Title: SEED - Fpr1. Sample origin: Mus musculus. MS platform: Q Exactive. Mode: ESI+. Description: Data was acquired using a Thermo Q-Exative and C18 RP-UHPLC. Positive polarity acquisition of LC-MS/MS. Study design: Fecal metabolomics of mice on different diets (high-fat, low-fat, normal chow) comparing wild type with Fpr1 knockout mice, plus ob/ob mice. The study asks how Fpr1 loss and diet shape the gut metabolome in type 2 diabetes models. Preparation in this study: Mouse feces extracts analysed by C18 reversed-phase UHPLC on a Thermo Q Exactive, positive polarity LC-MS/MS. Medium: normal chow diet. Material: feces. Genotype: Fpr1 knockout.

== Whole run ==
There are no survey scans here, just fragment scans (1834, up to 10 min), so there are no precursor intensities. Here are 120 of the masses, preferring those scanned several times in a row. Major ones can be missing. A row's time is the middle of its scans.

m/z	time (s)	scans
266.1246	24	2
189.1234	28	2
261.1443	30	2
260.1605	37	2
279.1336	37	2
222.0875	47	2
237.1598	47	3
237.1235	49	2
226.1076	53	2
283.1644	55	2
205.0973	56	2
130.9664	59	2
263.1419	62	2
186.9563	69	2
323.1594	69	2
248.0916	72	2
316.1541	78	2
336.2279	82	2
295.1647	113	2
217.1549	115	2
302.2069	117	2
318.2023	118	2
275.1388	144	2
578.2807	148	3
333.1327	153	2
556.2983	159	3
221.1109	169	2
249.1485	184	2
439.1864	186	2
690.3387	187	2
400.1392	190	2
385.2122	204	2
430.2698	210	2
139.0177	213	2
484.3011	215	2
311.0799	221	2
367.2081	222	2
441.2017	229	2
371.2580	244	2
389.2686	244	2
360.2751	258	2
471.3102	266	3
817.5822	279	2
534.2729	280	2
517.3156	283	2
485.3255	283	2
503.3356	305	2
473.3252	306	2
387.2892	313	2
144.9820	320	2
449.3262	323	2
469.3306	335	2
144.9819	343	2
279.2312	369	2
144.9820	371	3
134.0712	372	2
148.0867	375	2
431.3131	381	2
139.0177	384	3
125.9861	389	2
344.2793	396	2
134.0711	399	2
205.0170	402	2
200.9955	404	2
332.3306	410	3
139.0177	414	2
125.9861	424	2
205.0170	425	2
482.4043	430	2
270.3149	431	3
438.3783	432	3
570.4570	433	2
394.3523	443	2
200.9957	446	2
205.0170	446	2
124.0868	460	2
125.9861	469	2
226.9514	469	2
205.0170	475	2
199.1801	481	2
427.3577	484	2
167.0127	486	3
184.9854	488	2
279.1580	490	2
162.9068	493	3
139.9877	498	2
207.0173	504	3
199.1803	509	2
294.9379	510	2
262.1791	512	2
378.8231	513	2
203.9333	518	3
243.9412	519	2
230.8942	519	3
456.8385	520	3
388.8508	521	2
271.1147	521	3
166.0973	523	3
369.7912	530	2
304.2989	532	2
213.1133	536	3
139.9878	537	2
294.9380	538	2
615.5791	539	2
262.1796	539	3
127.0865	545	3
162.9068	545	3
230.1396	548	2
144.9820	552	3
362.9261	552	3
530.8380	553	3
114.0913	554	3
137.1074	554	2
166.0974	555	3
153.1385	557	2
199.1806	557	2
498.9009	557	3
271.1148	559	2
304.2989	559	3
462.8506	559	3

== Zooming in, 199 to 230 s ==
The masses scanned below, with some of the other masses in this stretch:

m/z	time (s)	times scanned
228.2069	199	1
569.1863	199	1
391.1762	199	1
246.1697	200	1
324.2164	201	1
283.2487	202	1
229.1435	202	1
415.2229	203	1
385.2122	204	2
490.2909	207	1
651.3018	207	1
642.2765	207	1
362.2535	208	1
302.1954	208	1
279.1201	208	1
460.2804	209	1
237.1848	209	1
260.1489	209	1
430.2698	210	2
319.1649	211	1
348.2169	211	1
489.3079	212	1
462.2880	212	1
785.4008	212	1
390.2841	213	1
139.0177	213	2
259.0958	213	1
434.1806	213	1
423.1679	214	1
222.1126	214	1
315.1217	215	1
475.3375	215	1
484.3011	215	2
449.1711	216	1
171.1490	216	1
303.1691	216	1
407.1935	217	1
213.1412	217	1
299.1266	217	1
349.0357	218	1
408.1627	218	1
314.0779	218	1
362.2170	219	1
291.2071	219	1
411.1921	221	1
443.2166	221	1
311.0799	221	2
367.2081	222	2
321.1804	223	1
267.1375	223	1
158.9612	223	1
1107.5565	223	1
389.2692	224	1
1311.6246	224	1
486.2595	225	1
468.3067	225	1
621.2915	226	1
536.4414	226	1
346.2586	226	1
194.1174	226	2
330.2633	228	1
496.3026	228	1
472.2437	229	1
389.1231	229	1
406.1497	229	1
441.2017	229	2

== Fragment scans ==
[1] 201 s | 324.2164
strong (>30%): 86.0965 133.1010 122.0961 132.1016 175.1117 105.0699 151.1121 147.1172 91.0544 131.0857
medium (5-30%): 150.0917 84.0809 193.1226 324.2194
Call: Likely JA-L-Ile, CCC=CCC1C(=O)CCC1CC(=O)NC(C(=O)O)C(C)CC or a close isomer (C18H29NO4, [M+H]+). Confidence 0.87. Likely class: Carboxylic acids and derivatives.
Peak formulas, by exact mass:
- 84.0809 = C5H10N+
- 86.0965 = C5H12N+
- 91.0544 = C7H7+
- 105.0699 = C8H9+
- 122.0961 = C8H12N+
- 131.0857 = C10H11+
- 132.1016 = C6H14NO2+
- 133.1010 = C10H13+
- 147.1172 = C11H15+
- 150.0917 = C9H12NO+
- 151.1121 = C10H15O+
- 175.1117 = C12H15O+
- 193.1226 = C12H17O2+
- 324.2194 = C18H30NO4+ precursor

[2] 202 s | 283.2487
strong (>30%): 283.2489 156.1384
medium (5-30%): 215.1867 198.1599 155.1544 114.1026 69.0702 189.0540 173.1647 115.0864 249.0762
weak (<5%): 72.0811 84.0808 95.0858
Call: Likely formula C15H30N4O ([M+H]+, ion C15H31N4O+). Confidence 0.97.
Peak formulas, by exact mass:
- 69.0702 = C5H9+
- 72.0811 = C4H10N+
- 84.0808 = C5H10N+
- 95.0858 = C7H11+
- 114.1026 = C5H12N3+
- 115.0864 = C5H11N2O+
- 155.1544 = C9H19N2+
- 156.1384 = C9H18NO+
- 173.1647 = C9H21N2O+
- 198.1599 = C10H20N3O+ loss of C5H11N
- 215.1867 = C10H23N4O+ loss of C5H8
- 283.2489 = C15H31N4O+ precursor

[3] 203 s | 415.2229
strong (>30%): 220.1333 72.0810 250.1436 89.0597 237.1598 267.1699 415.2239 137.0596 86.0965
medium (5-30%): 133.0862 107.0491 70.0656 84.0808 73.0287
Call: Likely formula C23H30N2O5 ([M+H]+, ion C23H31N2O5+). Confidence 0.96. Likely class: Phenols.
Peak formulas, by exact mass:
- 70.0656 = C4H8N+
- 72.0810 = C4H10N+
- 73.0287 = C3H5O2+
- 84.0808 = C5H10N+
- 86.0965 = C5H12N+
- 107.0491 = C7H7O+
- 137.0596 = C8H9O2+
- 220.1333 = C13H18NO2+
- 237.1598 = C13H21N2O2+
- 250.1436 = C14H20NO3+
- 267.1699 = C14H23N2O3+
- 415.2239 = C23H31N2O5+ precursor
Ranked candidates for C23H30N2O5 [M+H]+:
- 21% COc1cc(CCC(=O)NCCCCNC(=O)CCc2ccc(O)cc2)ccc1O (in silico)
- 79% something else

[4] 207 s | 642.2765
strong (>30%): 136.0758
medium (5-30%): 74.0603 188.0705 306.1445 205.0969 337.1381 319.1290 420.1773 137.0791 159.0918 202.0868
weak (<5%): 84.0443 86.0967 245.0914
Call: Likely formula C31H39N5O10 ([M+H]+, ion C31H40N5O10+). Confidence 0.97. Likely class: Carboxylic acids and derivatives.
Peak formulas, by exact mass:
- 74.0603 = C3H8NO+
- 84.0443 = C4H6NO+
- 136.0758 = C8H10NO+
- 159.0918 = C10H11N2+
- 188.0705 = C11H10NO2+
- 202.0868 = C12H12NO2+
- 205.0969 = C11H13N2O2+
- 306.1445 = C15H20N3O4+
- 319.1290 = C16H19N2O5+
- 420.1773 = C20H26N3O7+
Ranked candidates for C31H39N5O10 [M+H]+:
- 21% CC(O)C(=O)NC(C(=O)NC(Cc1ccc(O)cc1)C(=O)NC(C(=O)NC(Cc1c[nH]c2ccccc12)C(=O)O)C(C)O)C(C)O (in silico)
- 79% something else

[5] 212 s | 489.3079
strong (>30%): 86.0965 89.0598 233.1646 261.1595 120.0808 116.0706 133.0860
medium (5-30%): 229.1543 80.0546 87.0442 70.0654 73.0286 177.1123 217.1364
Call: The ion is C26H41N4O5+. Confidence 1.00. Likely class: Polypeptides.
Peak formulas, by exact mass:
- 70.0654 = C4H8N+
- 73.0286 = C3H5O2+
- 86.0965 = C5H12N+
- 87.0442 = C4H7O2+
- 116.0706 = C5H10NO2+
- 120.0808 = C8H10N+
- 229.1543 = C11H21N2O3+
- 233.1646 = C14H21N2O+
- 261.1595 = C15H21N2O2+

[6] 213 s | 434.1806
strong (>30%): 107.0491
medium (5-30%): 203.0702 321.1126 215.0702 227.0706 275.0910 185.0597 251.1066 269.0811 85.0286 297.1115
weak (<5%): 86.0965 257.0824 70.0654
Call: Likely formula C22H24O8 ([M+NH4]+, ion C22H28NO8+). Confidence 0.97.
Peak formulas, by exact mass:
- 85.0286 = C4H5O2+
- 107.0491 = C7H7O+
- 185.0597 = C12H9O2+
- 203.0702 = C12H11O3+
- 215.0702 = C13H11O3+
- 227.0706 = C14H11O3+
- 251.1066 = C17H15O2+
- 269.0811 = C16H13O4+
- 275.0910 = C15H15O5+
- 297.1115 = C18H17O4+
- 321.1126 = C20H17O4+

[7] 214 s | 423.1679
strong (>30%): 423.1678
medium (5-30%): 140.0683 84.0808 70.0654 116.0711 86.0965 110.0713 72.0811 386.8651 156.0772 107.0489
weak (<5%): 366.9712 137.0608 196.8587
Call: Likely formula C22H28N2O4 ([M+K]+, ion C22H28KN2O4+). This ion alone may not settle the call. Confidence 0.87.
Peak formulas, by exact mass:
- 70.0654 = C4H8N+
- 72.0811 = C4H10N+
- 84.0808 = C5H10N+
- 86.0965 = C5H12N+
- 107.0489 = C7H7O+
- 116.0711 = C5H10NO2+
- 423.1678 = C22H28KN2O4+ precursor

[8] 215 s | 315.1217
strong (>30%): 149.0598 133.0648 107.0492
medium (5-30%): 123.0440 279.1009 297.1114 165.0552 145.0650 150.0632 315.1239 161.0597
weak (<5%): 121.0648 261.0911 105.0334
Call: Likely formula C18H18O5 ([M+H]+, ion C18H19O5+). Confidence 0.99. Likely class: Furanoid lignans.
Peak formulas, by exact mass:
- 107.0492 = C7H7O+
- 121.0648 = C8H9O+
- 123.0440 = C7H7O2+
- 133.0648 = C9H9O+
- 145.0650 = C10H9O+
- 149.0598 = C9H9O2+
- 161.0597 = C10H9O2+
- 165.0552 = C9H9O3+
- 279.1009 = C18H15O3+ loss of 2 H2O
- 297.1114 = C18H17O4+ loss of H2O
- 315.1239 = C18H19O5+ precursor
Ranked candidates for C18H18O5 [M+H]+:
- 23% 4-Hydroxyenterolactone, O=C1OCC(Cc2cccc(O)c2)C1Cc1ccc(O)c(O)c1
- 20% 4'-Hydroxyenterolactone, O=C1OCC(Cc2ccc(O)c(O)c2)C1Cc1cccc(O)c1
- 6% 5-Hydroxyenterolactone, O=C1OCC(Cc2cccc(O)c2)C1Cc1cc(O)cc(O)c1
- 5% 2'-Hydroxyenterolactone, O=C1OCC(Cc2cccc(O)c2O)C1Cc1cccc(O)c1
- 46% something else

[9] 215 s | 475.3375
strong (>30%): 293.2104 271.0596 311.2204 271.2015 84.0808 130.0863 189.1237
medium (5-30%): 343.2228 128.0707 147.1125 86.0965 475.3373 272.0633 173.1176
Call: Ion formula probably C24H47N2O7+. Confidence 0.59.
Peak formulas, by exact mass:
- 84.0808 = C5H10N+
- 86.0965 = C5H12N+
- 128.0707 = C6H10NO2+
- 130.0863 = C6H12NO2+
- 147.1125 = C6H15N2O2+
- 173.1176 = C9H17O3+
- 189.1237 = C8H17N2O3+
- 271.2015 = C14H27N2O3+
- 311.2204 = C18H31O4+
- 343.2228 = C17H31N2O5+
- 475.3373 = C24H47N2O7+ precursor

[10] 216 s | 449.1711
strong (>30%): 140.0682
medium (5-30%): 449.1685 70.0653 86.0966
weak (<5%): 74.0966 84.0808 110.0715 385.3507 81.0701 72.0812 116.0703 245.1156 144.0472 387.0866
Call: Likely formula C20H30N2O6S ([M+Na]+, ion C20H30N2NaO6S+). This ion alone may not settle the call. Confidence 0.87.
Peak formulas, by exact mass:
- 70.0653 = C4H8N+
- 74.0966 = C4H12N+
- 84.0808 = C5H10N+
- 86.0966 = C5H12N+
- 140.0682 = C5H11NNaO2+
- 449.1685 = C20H30N2NaO6S+ precursor

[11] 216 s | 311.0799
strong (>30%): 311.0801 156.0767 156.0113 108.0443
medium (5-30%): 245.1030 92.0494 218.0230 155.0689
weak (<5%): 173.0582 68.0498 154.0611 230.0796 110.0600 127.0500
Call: [M+H]+ of Sulfadimethoxine (C12H14N4O4S); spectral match. c1(S(=O)(=O)Nc2cc(OC)nc(OC)n2)ccc(N)cc1 The isomer Sulfadoxine (COc1ncnc(NS(=O)(=O)c2ccc(N)cc2)c1OC) fits about as well. Class: Benzenoids / Benzene and substituted derivatives.
Peak formulas, by exact mass:
- 92.0494 = C6H6N+
- 108.0443 = C6H6NO+
- 110.0600 = C6H8NO+
- 127.0500 = C5H7N2O2+
- 154.0611 = C6H8N3O2+
- 156.0113 = C6H6NO2S+
- 156.0767 = C6H10N3O2+
- 218.0230 = C6H8N3O4S+ loss of C6H7N
- 245.1030 = C12H13N4O2+ loss of H2O2S
- 311.0801 = C12H15N4O4S+ precursor

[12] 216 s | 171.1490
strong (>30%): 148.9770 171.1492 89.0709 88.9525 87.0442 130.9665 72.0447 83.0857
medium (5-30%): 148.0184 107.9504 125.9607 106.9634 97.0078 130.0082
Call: Likely formula C9H18N2O ([M+H]+, ion C9H19N2O+). Much of the strong signal is not assigned to this ion.

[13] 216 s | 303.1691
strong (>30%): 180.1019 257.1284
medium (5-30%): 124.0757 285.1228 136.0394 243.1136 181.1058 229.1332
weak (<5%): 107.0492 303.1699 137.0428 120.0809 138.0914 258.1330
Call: Ion formula probably C17H23N2O3+. Confidence 0.75.
Peak formulas, by exact mass:
- 107.0492 = C7H7O+
- 124.0757 = C7H10NO+
- 136.0394 = C7H6NO2+
- 180.1019 = C10H14NO2+
- 229.1332 = C14H17N2O+ loss of C3H6O2
- 243.1136 = C14H15N2O2+ loss of C3H8O
- 257.1284 = C15H17N2O2+ loss of C2H6O
- 303.1699 = C17H23N2O3+ precursor

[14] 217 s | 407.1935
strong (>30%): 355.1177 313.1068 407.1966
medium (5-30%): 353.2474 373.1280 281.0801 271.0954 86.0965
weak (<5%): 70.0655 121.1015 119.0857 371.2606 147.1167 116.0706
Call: Elutes with scan 7, and the two masses fit one molecule, C22H28N2O4, as [M+K]+ there and [M+Na]+ here. The ion is then C22H28N2NaO4+.

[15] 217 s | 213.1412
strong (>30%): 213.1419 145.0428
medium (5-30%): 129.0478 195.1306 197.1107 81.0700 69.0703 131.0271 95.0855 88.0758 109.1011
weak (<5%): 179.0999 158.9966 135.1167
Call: Precursor loses H2O to 195.1306. Low-mass fragments fit 135.1167 C10H15+, 109.1011 C8H13+, 95.0855 C7H11+, 81.0700 C6H9+, 69.0703 C5H9+.

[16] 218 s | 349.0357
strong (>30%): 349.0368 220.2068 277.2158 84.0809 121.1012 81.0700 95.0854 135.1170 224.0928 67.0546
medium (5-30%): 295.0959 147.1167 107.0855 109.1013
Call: Comes out with scan 11, and the two masses fit one molecule, C12H14N4O4S, as [M+H]+ there and [M+K]+ here. So this ion is probably C12H14KN4O4S+.
Peak formulas, by exact mass:
- 67.0546 = C5H7+
- 81.0700 = C6H9+
- 84.0809 = C5H10N+
- 95.0854 = C7H11+
- 107.0855 = C8H11+
- 109.1013 = C8H13+
- 121.1012 = C9H13+
- 224.0928 = C11H14NO4+
- 349.0368 = C12H14KN4O4S+ precursor

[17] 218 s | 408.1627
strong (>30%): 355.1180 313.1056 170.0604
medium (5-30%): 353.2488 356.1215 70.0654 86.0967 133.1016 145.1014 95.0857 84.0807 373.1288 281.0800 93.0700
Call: The ion is C20H26NO8+. Confidence 0.92.
Peak formulas, by exact mass:
- 93.0700 = C7H9+
- 95.0857 = C7H11+
- 133.1016 = C10H13+
- 145.1014 = C11H13+
- 170.0604 = C11H8NO+
- 281.0800 = C17H13O4+
- 313.1056 = C18H17O5+
- 355.1180 = C20H19O6+ loss of 2 H2O + NH3
- 373.1288 = C20H21O7+ loss of H2O + NH3

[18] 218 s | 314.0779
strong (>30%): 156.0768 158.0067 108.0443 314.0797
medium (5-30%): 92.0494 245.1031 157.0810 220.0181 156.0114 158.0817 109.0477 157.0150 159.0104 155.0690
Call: Low-mass fragments fit 158.0817 C7H12NO3+, 156.0768 C6H10N3O2+, 108.0443 C6H6NO+, 92.0494 C6H6N+.

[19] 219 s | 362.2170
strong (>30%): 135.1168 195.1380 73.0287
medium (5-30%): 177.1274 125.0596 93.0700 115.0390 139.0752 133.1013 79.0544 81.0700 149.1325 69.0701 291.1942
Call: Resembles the [M+NH4]+ spectrum of 2-[2-[(Z)-pent-2-enyl]-3-[3,4,5-trihydroxy-6-(hydroxymethyl)oxan-2-yl]oxycyclopentyl]acetic acid (CCC=CCC1C(CC(=O)O)CCC1OC1OC(CO)C(O)C(O)C1O, m/z 392.2279); the precursor differs by -CH2O. (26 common, 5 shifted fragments) Formula C17H28O7, [M+NH4]+. The scaffold is a hypothesis.
Peak formulas, by exact mass:
- 69.0701 = C5H9+
- 79.0544 = C6H7+
- 81.0700 = C6H9+
- 93.0700 = C7H9+
- 115.0390 = C5H7O3+
- 125.0596 = C7H9O2+
- 133.1013 = C10H13+
- 135.1168 = C10H15+
- 139.0752 = C8H11O2+
- 149.1325 = C11H17+
- 177.1274 = C12H17O+
- 195.1380 = C12H19O2+

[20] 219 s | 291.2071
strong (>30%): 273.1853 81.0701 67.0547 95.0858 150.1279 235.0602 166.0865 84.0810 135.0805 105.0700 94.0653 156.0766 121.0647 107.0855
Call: Low-mass fragments fit 150.1279 C10H16N+, 135.0805 C9H11O+, 121.0647 C8H9O+, 107.0855 C8H11+, 105.0700 C8H9+, 95.0858 C7H11+, 94.0653 C6H8N+, 84.0810 C5H10N+, 81.0701 C6H9+, 67.0547 C5H7+. Possible markers: 84.0810 (lysine or pipecolate immonium).

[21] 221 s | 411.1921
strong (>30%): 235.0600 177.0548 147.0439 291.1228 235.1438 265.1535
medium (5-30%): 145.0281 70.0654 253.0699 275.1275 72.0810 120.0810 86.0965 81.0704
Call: Tentatively COc1cc(C=CC(=O)NCCCCNC(=O)C=Cc2ccc(O)cc2)ccc1O (C23H26N2O5, [M+H]+). A better scan would help confirm this. Confidence 0.54.
Peak formulas, by exact mass:
- 70.0654 = C4H8N+
- 72.0810 = C4H10N+
- 81.0704 = C6H9+
- 86.0965 = C5H12N+
- 120.0810 = C8H10N+
- 145.0281 = C9H5O2+
- 147.0439 = C9H7O2+
- 177.0548 = C10H9O3+
- 235.0600 = C12H11O5+
- 235.1438 = C13H19N2O2+
- 265.1535 = C14H21N2O3+
- 275.1275 = C16H19O4+
- 291.1228 = C16H19O5+
Ranked candidates for C23H26N2O5 [M+H]+:
- 54% COc1cc(C=CC(=O)NCCCCNC(=O)C=Cc2ccc(O)cc2)ccc1O
- 3% Coumaroyl feruloylputrescine, COc1cc(C=CC(=O)N(CCCCN)C(=O)C=Cc2ccc(O)cc2)ccc1O
- 43% something else

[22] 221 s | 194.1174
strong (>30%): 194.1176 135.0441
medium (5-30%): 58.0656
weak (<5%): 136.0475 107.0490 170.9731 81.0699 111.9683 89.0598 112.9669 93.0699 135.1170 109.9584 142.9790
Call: Tentatively (4-carboxyphenyl)methyl-trimethylazanium, C[N+](C)(C)Cc1ccc(C(=O)O)cc1 (C11H16NO2, [M]+). Confidence 0.57.
Peak formulas, by exact mass:
- 58.0656 = C3H8N+
- 107.0490 = C7H7O+ loss of C4H9NO
- 135.0441 = C8H7O2+ loss of C3H9N
- 194.1176 = C11H16NO2+ precursor
Ranked candidates for C11H16NO2 [M]+:
- 57% (4-carboxyphenyl)methyl-trimethylazanium, C[N+](C)(C)Cc1ccc(C(=O)O)cc1
- 6% (3-carboxyphenyl)methyl-trimethylazanium, C[N+](C)(C)Cc1cccc(C(=O)O)c1
- 37% something else

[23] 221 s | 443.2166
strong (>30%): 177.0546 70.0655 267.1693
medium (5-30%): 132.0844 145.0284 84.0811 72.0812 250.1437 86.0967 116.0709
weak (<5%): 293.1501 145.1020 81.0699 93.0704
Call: Candidate ion formulas, none certain: C24H31N2O6+ 0.53. If right, neutral C24H30N2O6, [M+H]+. If C24H31N2O6+: assigned product ions: 293.1501 C15H21N2O4+, 267.1693 C14H23N2O3+, 250.1437 C14H20NO3+, 177.0546 C10H9O3+, 145.1020 C11H13+, 145.0284 C9H5O2+, 116.0709 C5H10NO2+, 86.0967 C5H12N+, 84.0811 C5H10N+, 72.0812 C4H10N+, 70.0655 C4H8N+.

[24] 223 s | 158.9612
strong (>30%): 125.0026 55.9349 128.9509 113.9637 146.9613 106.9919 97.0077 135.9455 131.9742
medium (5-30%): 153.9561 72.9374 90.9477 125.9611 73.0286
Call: Likely inorganic or metal-containing ion. Confidence 0.80.

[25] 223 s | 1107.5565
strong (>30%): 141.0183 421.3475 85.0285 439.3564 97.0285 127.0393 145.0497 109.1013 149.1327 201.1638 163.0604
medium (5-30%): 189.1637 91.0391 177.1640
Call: Tentatively CC1(C)CC2C3=CCC4C5(C)CCC(OC6OC(C(=O)O)C(O)C(O)C6OC6OC(CO)C(O)C(O)C6OC6OC(CO)C(O)C(O)C6O)C(C)(CO)C5CCC4(C)C3(C)CCC2(C)C(OC2OCC(O)C(O)C2O)C1O or a related isomer (C53H86O24, [M+H]+). Confidence 0.53. Likely class: Prenol lipids.
Peak formulas, by exact mass:
- 85.0285 = C4H5O2+
- 91.0391 = C3H7O3+
- 97.0285 = C5H5O2+
- 109.1013 = C8H13+
- 127.0393 = C6H7O3+
- 141.0183 = C6H5O4+
- 145.0497 = C6H9O4+
- 149.1327 = C11H17+
- 163.0604 = C6H11O5+
- 177.1640 = C13H21+
- 189.1637 = C14H21+
- 201.1638 = C15H21+
- 421.3475 = C30H45O+
- 439.3564 = C30H47O2+

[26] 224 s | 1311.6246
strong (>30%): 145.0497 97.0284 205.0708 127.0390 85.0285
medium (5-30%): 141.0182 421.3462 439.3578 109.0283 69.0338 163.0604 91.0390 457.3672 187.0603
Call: The ion is C61H99O30+. Confidence 0.92.
Peak formulas, by exact mass:
- 69.0338 = C4H5O+
- 85.0285 = C4H5O2+
- 91.0390 = C3H7O3+
- 97.0284 = C5H5O2+
- 109.0283 = C6H5O2+
- 127.0390 = C6H7O3+
- 141.0182 = C6H5O4+
- 145.0497 = C6H9O4+
- 163.0604 = C6H11O5+
- 187.0603 = C8H11O5+
- 205.0708 = C8H13O6+
- 421.3462 = C30H45O+
- 439.3578 = C30H47O2+
- 457.3672 = C30H49O3+

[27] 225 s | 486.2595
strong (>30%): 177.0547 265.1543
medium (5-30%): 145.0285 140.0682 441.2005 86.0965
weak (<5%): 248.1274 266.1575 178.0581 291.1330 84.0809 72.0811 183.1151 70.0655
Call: Low-mass fragments fit 86.0965 C5H12N+. Candidate ion formulas, none certain: C26H36N3O6+ 0.33.

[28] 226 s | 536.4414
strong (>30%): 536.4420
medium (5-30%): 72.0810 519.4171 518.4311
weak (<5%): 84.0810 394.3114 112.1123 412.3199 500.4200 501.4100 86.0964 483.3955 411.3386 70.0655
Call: The ion is C31H58N3O4+. Confidence 0.99.
Peak formulas, by exact mass:
- 70.0655 = C4H8N+
- 72.0810 = C4H10N+
- 84.0810 = C5H10N+
- 86.0964 = C5H12N+
- 112.1123 = C7H14N+
- 483.3955 = C31H51N2O2+ loss of 2 H2O + NH3
- 500.4200 = C31H54N3O2+ loss of 2 H2O
- 518.4311 = C31H56N3O3+ loss of H2O
- 519.4171 = C31H55N2O4+ loss of NH3
- 536.4420 = C31H58N3O4+ precursor

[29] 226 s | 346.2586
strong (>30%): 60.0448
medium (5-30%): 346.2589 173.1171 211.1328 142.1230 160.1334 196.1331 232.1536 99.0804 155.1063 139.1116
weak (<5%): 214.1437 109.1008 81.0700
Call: The ion is C18H36NO5+. A better scan would help confirm this. Confidence 0.94.
Peak formulas, by exact mass:
- 99.0804 = C6H11O+
- 109.1008 = C8H13+
- 139.1116 = C9H15O+
- 155.1063 = C9H15O2+
- 160.1334 = C8H18NO2+
- 173.1171 = C9H17O3+
- 214.1437 = C11H20NO3+
- 232.1536 = C11H22NO4+
- 346.2589 = C18H36NO5+ precursor

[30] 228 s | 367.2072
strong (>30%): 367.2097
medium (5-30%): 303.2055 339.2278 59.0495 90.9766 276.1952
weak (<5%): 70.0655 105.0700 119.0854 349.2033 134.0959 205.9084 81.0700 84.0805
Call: Low-mass fragments fit 134.0959 C9H12N+, 119.0854 C9H11+, 105.0700 C8H9+, 84.0805 C5H10N+, 81.0700 C6H9+, 70.0655 C4H8N+, 59.0495 C3H7O+. Possible markers: 84.0805 (lysine or pipecolate immonium), 70.0655 (proline immonium).

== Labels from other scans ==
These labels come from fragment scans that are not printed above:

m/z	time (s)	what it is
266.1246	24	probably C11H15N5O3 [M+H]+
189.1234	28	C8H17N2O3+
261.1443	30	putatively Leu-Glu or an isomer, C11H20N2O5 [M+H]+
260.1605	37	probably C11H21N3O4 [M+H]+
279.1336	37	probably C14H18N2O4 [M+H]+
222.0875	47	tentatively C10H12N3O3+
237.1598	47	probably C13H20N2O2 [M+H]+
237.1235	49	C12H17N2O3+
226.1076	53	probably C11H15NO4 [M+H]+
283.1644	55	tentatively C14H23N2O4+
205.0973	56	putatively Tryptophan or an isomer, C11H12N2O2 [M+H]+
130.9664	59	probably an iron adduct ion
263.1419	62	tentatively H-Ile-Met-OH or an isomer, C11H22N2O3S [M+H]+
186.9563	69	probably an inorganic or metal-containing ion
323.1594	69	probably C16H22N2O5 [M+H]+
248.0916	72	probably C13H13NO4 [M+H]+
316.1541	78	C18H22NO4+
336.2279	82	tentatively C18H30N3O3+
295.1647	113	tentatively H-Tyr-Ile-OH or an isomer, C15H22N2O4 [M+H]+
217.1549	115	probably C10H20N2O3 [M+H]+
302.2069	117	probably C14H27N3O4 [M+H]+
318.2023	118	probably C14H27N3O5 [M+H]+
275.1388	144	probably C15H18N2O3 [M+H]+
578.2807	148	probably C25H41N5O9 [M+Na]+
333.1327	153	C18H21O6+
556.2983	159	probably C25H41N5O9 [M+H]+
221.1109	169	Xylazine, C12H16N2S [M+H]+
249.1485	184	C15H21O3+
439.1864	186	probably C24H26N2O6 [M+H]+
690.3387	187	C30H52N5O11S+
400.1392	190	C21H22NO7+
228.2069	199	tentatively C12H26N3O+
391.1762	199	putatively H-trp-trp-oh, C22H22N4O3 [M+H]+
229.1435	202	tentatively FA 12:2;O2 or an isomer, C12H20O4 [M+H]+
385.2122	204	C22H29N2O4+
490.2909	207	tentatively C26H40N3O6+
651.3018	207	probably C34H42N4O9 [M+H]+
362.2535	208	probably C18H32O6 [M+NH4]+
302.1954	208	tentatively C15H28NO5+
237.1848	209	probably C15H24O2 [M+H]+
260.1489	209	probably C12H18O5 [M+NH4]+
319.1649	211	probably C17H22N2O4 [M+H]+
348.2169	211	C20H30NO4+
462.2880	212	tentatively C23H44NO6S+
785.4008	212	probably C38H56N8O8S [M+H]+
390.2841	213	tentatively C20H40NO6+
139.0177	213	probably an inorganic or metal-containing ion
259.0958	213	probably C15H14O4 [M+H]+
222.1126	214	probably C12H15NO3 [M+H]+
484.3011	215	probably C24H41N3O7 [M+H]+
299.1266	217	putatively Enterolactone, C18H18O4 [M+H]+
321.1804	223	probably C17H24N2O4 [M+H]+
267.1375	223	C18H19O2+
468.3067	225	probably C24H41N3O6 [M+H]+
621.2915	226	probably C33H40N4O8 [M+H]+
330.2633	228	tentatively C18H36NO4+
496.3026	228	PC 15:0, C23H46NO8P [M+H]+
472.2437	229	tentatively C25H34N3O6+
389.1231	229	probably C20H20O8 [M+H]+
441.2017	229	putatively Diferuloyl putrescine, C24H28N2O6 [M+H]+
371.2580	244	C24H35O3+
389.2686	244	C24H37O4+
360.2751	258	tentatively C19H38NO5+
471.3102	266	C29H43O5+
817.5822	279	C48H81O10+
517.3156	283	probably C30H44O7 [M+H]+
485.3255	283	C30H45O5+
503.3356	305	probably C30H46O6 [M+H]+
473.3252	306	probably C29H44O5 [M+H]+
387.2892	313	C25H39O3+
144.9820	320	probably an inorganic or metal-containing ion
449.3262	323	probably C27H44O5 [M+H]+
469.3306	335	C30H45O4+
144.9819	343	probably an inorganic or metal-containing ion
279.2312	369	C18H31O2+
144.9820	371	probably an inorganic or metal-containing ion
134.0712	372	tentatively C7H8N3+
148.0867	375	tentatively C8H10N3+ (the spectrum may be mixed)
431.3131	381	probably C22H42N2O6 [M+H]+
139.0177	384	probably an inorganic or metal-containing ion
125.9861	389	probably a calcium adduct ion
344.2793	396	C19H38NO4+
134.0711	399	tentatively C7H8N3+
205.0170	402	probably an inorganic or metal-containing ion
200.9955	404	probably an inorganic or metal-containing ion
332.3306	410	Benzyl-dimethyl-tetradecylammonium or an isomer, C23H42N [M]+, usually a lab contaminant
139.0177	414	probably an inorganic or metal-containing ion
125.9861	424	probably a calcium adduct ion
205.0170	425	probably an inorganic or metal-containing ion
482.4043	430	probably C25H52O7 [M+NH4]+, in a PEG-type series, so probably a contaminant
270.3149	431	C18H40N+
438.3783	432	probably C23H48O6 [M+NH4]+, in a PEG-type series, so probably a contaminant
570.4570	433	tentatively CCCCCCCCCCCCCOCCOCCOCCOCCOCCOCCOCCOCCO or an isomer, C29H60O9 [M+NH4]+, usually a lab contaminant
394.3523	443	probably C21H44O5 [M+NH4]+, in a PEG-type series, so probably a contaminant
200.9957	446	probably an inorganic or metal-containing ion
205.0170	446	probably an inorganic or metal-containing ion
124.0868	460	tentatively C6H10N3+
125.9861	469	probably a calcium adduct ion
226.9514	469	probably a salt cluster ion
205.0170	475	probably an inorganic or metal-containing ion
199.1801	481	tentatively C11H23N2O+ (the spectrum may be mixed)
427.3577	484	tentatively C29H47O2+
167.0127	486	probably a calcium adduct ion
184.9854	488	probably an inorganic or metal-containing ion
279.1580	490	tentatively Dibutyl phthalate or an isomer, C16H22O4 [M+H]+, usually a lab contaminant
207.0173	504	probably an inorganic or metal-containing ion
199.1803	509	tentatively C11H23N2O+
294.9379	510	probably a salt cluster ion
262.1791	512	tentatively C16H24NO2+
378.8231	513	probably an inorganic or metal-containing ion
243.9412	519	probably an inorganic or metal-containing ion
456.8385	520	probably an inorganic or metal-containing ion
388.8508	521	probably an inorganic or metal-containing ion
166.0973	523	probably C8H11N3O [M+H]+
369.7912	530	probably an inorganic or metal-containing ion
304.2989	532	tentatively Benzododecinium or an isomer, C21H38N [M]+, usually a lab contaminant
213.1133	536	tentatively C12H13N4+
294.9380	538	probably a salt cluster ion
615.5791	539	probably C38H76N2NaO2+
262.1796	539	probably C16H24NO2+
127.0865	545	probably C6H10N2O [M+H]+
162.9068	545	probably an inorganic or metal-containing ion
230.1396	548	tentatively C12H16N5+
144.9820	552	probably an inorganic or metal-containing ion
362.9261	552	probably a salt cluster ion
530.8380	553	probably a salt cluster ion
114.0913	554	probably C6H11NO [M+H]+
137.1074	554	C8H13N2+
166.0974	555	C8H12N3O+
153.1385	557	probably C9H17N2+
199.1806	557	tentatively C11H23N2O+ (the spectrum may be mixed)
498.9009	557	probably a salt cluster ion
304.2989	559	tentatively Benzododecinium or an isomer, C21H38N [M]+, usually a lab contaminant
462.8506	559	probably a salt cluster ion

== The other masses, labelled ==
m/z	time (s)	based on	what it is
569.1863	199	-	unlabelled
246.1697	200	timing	probably [M+NH4]+ of the molecule that gives 229.1435 (tentatively FA 12:2;O2 or an isomer)
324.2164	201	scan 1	likely JA-L-Ile or an isomer, C18H29NO4 [M+H]+
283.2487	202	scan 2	probably C15H30N4O [M+H]+
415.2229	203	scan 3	probably C23H30N2O5 [M+H]+
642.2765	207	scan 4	probably C31H39N5O10 [M+H]+
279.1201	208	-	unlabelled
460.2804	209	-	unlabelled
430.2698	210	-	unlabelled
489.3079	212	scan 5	C26H41N4O5+
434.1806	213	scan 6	probably C22H24O8 [M+NH4]+
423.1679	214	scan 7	probably C22H28N2O4 [M+K]+
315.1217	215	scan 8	probably C18H18O5 [M+H]+
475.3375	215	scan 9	tentatively C24H47N2O7+
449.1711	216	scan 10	probably C20H30N2O6S [M+Na]+
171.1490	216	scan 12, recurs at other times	probably C9H18N2O [M+H]+ (the spectrum may be mixed) (perhaps background, or a peak's tail)
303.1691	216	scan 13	tentatively C17H23N2O3+
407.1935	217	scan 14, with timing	probably [M+Na]+ of the molecule that gives 423.1679 (C22H28N2O4)
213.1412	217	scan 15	unlabelled
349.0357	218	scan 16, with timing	probably [M+K]+ of the molecule that gives 311.0799 (putatively Sulfadimethoxine or an isomer), often an added standard
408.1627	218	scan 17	C20H26NO8+
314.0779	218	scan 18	unlabelled
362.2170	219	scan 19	probably C17H28O7 [M+NH4]+
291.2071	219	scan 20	unlabelled
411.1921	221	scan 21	tentatively COc1cc(C=CC(=O)NCCCCNC(=O)C=Cc2ccc(O)cc2)ccc1O, C23H26N2O5 [M+H]+
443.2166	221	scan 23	unlabelled
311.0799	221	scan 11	putatively Sulfadimethoxine or an isomer, C12H14N4O4S [M+H]+, often an added standard
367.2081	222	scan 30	unlabelled
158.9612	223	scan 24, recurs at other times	probably an inorganic or metal-containing ion (perhaps background, or a peak's tail)
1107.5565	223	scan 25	tentatively CC1(C)CC2C3=CCC4C5(C)CCC(OC6OC(C(=O)O)C(O)C(O)C6OC6OC(CO)C(O)C(O)C6OC6OC(CO)C(O)C(O)C6O)C(C)(CO)C5CCC4(C)C3(C)CCC2(C)C(OC2OCC(O)C(O)C2O)C1O or an isomer, C53H86O24 [M+H]+
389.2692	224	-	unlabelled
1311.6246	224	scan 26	C61H99O30+
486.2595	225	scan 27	unlabelled
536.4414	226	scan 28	C31H58N3O4+
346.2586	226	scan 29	probably C18H36NO5+
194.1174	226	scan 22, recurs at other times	tentatively (4-carboxyphenyl)methyl-trimethylazanium, C11H16NO2 [M]+, usually a lab contaminant (perhaps background, or a peak's tail)
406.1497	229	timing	probably [M+NH4]+ of the molecule that gives 389.1231 (C20H20O8)
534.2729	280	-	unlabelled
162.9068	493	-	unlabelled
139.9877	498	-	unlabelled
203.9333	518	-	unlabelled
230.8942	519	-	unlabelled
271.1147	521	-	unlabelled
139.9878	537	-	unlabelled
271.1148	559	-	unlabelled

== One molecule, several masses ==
- At 202 s, 2 masses probably come from one molecule, tentatively FA 12:2;O2 or an isomer (C12H20O4): 229.1435 [M+H]+ and 246.1697 [M+NH4]+.
- At 214 s, 2 masses probably come from one molecule, C22H28N2O4: 423.1679 [M+K]+ and 407.1935 [M+Na]+.
- At 221 s, 2 masses probably come from one molecule, putatively Sulfadimethoxine or an isomer (C12H14N4O4S), often an added standard: 311.0799 [M+H]+ and 349.0357 [M+K]+.
- At 229 s, 2 masses probably come from one molecule, C20H20O8: 389.1231 [M+H]+ and 406.1497 [M+NH4]+.